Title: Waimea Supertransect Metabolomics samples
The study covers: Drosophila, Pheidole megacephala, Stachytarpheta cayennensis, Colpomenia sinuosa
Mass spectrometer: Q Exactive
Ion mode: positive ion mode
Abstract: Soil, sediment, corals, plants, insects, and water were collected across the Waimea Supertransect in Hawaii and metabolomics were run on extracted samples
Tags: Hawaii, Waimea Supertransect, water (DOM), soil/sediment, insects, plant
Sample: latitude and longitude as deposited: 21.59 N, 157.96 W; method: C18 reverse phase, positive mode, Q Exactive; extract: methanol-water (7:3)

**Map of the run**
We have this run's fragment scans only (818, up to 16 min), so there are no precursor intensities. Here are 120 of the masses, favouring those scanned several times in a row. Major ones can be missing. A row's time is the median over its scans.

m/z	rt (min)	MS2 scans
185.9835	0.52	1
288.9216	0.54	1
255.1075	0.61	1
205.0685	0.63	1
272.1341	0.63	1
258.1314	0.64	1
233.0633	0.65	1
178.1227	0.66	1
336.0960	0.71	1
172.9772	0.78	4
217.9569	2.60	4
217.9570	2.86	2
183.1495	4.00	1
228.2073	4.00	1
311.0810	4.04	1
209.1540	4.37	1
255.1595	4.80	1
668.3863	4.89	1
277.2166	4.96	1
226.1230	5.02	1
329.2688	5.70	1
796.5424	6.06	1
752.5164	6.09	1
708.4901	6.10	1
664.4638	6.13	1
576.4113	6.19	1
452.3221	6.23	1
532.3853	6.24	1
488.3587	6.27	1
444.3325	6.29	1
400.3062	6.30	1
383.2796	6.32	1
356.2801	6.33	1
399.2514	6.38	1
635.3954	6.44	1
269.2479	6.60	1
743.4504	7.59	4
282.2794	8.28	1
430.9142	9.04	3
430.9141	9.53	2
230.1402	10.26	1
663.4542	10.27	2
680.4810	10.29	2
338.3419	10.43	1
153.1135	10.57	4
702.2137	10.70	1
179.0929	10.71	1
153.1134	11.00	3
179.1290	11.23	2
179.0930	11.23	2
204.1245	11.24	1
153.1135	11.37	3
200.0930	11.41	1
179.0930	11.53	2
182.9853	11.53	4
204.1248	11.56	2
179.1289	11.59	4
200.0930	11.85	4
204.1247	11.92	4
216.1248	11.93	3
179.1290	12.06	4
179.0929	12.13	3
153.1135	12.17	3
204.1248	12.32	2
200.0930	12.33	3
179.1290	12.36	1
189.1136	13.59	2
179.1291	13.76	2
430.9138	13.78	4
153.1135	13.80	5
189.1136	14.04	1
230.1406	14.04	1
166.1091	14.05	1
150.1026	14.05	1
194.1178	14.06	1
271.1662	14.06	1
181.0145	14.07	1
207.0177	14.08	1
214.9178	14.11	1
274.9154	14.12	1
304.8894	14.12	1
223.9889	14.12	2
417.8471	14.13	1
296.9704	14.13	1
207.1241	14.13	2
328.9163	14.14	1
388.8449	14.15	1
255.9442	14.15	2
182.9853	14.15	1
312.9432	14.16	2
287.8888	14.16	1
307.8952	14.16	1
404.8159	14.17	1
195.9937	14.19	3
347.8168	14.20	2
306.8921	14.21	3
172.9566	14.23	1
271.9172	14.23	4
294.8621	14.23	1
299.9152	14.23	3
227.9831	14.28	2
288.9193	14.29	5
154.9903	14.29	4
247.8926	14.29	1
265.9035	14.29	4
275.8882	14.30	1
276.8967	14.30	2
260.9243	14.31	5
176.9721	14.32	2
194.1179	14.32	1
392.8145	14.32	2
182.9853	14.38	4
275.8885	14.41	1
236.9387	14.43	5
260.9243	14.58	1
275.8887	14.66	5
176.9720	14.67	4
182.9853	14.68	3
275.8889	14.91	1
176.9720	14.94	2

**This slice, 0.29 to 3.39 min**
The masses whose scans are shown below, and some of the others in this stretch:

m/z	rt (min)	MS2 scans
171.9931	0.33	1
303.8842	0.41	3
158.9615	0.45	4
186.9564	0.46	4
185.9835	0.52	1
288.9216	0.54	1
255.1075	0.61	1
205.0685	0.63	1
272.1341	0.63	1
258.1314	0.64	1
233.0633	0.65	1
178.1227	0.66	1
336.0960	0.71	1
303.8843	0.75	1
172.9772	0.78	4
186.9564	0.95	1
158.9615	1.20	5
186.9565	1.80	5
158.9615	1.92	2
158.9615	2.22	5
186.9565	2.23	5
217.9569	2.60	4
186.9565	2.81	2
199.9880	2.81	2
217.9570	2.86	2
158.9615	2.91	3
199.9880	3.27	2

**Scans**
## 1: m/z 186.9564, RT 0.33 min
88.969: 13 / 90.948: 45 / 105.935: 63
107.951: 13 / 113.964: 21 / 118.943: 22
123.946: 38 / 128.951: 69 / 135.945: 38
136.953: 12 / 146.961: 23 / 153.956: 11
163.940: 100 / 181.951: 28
Reads as inorganic or metal-containing ion.

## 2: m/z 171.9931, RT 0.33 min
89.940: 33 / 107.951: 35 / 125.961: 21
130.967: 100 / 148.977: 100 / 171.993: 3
Reads as inorganic or metal-containing ion.

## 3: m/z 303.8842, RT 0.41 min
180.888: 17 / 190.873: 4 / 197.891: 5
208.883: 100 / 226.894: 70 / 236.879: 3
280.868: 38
Reads as inorganic or metal-containing ion.

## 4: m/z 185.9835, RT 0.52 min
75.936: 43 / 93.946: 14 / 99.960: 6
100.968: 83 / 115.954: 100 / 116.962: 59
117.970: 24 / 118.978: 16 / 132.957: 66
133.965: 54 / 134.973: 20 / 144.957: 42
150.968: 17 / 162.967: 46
Reads as inorganic or metal-containing ion.

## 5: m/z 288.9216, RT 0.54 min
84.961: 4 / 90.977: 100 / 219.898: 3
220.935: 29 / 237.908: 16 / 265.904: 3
Reads as inorganic or metal-containing ion.

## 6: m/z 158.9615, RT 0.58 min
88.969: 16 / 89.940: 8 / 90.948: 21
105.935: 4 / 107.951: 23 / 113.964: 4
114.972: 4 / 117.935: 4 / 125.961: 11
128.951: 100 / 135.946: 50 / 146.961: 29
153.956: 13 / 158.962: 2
Reads as salt cluster ion.

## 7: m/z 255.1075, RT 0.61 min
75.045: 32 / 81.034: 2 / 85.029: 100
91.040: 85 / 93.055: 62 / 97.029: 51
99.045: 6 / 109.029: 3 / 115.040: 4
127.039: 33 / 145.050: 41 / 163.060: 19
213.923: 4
[M+H]+ of C9H18O8; a weak lead is OCC(O)COC1OC(CO)C(O)C(O)C1O or something close to it.
Peak formulas, by exact mass:
75.045 = C3H7O2+
85.029 = C4H5O2+
91.040 = C3H7O3+
93.055 = C3H9O3+
97.029 = C5H5O2+
99.045 = C5H7O2+
115.040 = C5H7O3+
127.039 = C6H7O3+
145.050 = C6H9O4+
163.060 = C6H11O5+ loss of C3H8O3

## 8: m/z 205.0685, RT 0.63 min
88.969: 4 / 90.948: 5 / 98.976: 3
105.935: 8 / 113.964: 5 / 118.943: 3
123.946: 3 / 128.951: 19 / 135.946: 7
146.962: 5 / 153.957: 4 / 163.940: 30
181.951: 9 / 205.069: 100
Reads as inorganic or metal-containing ion.

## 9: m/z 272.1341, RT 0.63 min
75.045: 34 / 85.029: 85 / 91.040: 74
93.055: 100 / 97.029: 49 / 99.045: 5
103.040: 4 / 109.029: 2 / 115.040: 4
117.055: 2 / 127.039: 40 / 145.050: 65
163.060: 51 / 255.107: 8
Elutes with scan 7, and the two masses fit one molecule, C9H18O8, as [M+H]+ there and [M+NH4]+ here. Going by this scan only: [M+NH4]+ of C9H18O8; a weak lead is 2-(alpha-galactosyl)glycerol, OCC(CO)OC1OC(CO)C(O)C(O)C1O or something close to it. Class: Glycerolipids.
Peak formulas, by exact mass:
75.045 = C3H7O2+
85.029 = C4H5O2+
91.040 = C3H7O3+
93.055 = C3H9O3+
97.029 = C5H5O2+
99.045 = C5H7O2+
127.039 = C6H7O3+
145.050 = C6H9O4+
163.060 = C6H11O5+

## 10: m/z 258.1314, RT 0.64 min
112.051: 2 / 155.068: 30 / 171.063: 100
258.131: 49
Best ion formula, uncertain: C10H21NNaO5+. This ion alone may not settle the call.
Peak formulas, by exact mass:
155.068 = C6H12NaO3+
171.063 = C6H12NaO4+ loss of C4H9NO
258.131 = C10H21NNaO5+ (precursor)

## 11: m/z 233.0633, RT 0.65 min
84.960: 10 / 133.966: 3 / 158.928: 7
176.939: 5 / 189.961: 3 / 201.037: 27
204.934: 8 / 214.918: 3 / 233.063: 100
Best ion formula, uncertain: C7H14NaO7+.

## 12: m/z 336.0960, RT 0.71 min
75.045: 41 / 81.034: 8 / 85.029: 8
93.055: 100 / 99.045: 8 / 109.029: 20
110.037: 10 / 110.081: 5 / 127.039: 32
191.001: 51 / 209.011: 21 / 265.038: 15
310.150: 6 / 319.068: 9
[M+NH4]+ of C9H18O10S; a weak lead is O=S(=O)(O)CC1OC(OCC(O)CO)C(O)C(O)C1O or something close to it. Class: Glycerolipids.
Peak formulas, by exact mass:
75.045 = C3H7O2+
81.034 = C5H5O+
85.029 = C4H5O2+
93.055 = C3H9O3+
99.045 = C5H7O2+
109.029 = C6H5O2+
127.039 = C6H7O3+
191.001 = C6H7O5S+
209.011 = C6H9O6S+

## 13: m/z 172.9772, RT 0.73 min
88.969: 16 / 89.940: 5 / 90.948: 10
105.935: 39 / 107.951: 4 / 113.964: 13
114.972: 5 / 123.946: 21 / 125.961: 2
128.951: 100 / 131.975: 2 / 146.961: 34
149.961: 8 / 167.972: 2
Reads as inorganic or metal-containing ion.

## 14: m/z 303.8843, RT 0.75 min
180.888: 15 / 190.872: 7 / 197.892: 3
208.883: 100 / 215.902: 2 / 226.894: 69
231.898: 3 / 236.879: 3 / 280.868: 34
Reads as inorganic or metal-containing ion.

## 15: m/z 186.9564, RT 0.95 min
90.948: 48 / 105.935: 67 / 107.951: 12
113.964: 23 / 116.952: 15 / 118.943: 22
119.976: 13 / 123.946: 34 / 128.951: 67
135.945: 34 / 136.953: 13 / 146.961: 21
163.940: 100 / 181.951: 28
Reads as inorganic or metal-containing ion.

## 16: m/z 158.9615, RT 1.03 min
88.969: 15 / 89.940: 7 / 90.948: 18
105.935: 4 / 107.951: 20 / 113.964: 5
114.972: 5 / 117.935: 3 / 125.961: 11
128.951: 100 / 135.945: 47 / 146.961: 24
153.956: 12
Reads as salt cluster ion.

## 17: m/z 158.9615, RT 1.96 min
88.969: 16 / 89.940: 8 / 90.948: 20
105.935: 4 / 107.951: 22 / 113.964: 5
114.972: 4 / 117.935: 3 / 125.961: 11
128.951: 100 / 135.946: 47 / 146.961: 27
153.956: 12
Reads as salt cluster ion.

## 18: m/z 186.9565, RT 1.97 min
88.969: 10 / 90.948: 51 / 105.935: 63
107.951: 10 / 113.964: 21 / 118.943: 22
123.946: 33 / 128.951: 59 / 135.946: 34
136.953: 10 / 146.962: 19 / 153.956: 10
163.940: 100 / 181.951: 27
Reads as inorganic or metal-containing ion.

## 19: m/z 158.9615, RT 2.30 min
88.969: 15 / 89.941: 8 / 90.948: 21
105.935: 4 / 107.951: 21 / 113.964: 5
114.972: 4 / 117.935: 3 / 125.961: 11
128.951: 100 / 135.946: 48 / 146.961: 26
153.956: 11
Reads as salt cluster ion.

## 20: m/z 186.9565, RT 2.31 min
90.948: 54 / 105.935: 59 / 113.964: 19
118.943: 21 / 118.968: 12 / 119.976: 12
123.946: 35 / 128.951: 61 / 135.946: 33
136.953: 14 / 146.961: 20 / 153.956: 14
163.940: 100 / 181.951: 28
Reads as inorganic or metal-containing ion.

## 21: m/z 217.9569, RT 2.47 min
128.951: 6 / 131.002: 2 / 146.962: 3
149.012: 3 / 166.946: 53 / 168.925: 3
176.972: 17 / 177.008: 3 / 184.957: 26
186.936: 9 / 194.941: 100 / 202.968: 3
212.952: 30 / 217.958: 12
Reads as inorganic or metal-containing ion.

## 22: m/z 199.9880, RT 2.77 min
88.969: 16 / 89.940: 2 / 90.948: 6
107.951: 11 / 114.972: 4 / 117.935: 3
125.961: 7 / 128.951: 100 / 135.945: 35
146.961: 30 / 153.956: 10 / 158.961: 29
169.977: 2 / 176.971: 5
Reads as inorganic or metal-containing ion.

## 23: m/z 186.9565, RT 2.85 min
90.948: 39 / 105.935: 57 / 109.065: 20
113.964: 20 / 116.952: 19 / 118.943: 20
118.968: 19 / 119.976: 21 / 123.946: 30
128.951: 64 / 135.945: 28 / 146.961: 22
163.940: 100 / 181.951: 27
Reads as inorganic or metal-containing ion.

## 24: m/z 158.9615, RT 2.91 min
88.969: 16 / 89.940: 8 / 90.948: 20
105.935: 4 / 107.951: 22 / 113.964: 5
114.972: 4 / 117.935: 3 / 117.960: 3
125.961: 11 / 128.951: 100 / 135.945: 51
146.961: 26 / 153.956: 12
Reads as salt cluster ion.

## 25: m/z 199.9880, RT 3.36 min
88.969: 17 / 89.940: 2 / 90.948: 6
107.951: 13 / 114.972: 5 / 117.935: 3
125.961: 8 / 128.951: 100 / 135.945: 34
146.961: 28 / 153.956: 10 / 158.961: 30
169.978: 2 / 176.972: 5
Reads as inorganic or metal-containing ion.

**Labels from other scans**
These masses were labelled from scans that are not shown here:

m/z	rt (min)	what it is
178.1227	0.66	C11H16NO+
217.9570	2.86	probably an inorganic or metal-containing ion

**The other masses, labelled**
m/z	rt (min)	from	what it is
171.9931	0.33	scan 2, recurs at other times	probably an inorganic or metal-containing ion (perhaps background, or a peak's tail)
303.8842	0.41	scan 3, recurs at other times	probably an inorganic or metal-containing ion (perhaps background, or a peak's tail)
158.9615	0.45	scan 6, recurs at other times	probably a salt cluster ion (perhaps background, or a peak's tail)
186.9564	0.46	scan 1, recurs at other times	probably an inorganic or metal-containing ion (perhaps background, or a peak's tail)
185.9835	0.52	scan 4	probably an inorganic or metal-containing ion
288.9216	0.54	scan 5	probably an inorganic or metal-containing ion
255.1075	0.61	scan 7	tentatively OCC(O)COC1OC(CO)C(O)C(O)C1O or an isomer, C9H18O8 [M+H]+
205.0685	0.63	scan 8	probably an inorganic or metal-containing ion
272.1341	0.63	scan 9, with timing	tentatively 2-(alpha-galactosyl)glycerol or an isomer, C9H18O8 [M+NH4]+, though it may just be [M+NH4]+ of the molecule that gives 255.1075 (tentatively OCC(O)COC1OC(CO)C(O)C(O)C1O or an isomer)
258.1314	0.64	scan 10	tentatively C10H21NNaO5+
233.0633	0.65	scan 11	tentatively C7H14NaO7+
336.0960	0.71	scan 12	tentatively O=S(=O)(O)CC1OC(OCC(O)CO)C(O)C(O)C1O or an isomer, C9H18O10S [M+NH4]+
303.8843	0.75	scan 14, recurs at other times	probably an inorganic or metal-containing ion (perhaps background, or a peak's tail)
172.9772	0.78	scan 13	probably an inorganic or metal-containing ion
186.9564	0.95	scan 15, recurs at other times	probably an inorganic or metal-containing ion (perhaps background, or a peak's tail)
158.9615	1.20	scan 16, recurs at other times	probably a salt cluster ion (perhaps background, or a peak's tail)
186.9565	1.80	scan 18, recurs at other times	probably an inorganic or metal-containing ion (perhaps background, or a peak's tail)
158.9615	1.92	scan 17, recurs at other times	probably a salt cluster ion (perhaps background, or a peak's tail)
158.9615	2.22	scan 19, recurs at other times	probably a salt cluster ion (perhaps background, or a peak's tail)
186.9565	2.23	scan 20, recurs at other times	probably an inorganic or metal-containing ion (perhaps background, or a peak's tail)
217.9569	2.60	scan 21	probably an inorganic or metal-containing ion
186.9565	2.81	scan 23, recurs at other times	probably an inorganic or metal-containing ion (perhaps background, or a peak's tail)
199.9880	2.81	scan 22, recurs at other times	probably an inorganic or metal-containing ion (perhaps background, or a peak's tail)
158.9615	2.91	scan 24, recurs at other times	probably a salt cluster ion (perhaps background, or a peak's tail)
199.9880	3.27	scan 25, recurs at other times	probably an inorganic or metal-containing ion (perhaps background, or a peak's tail)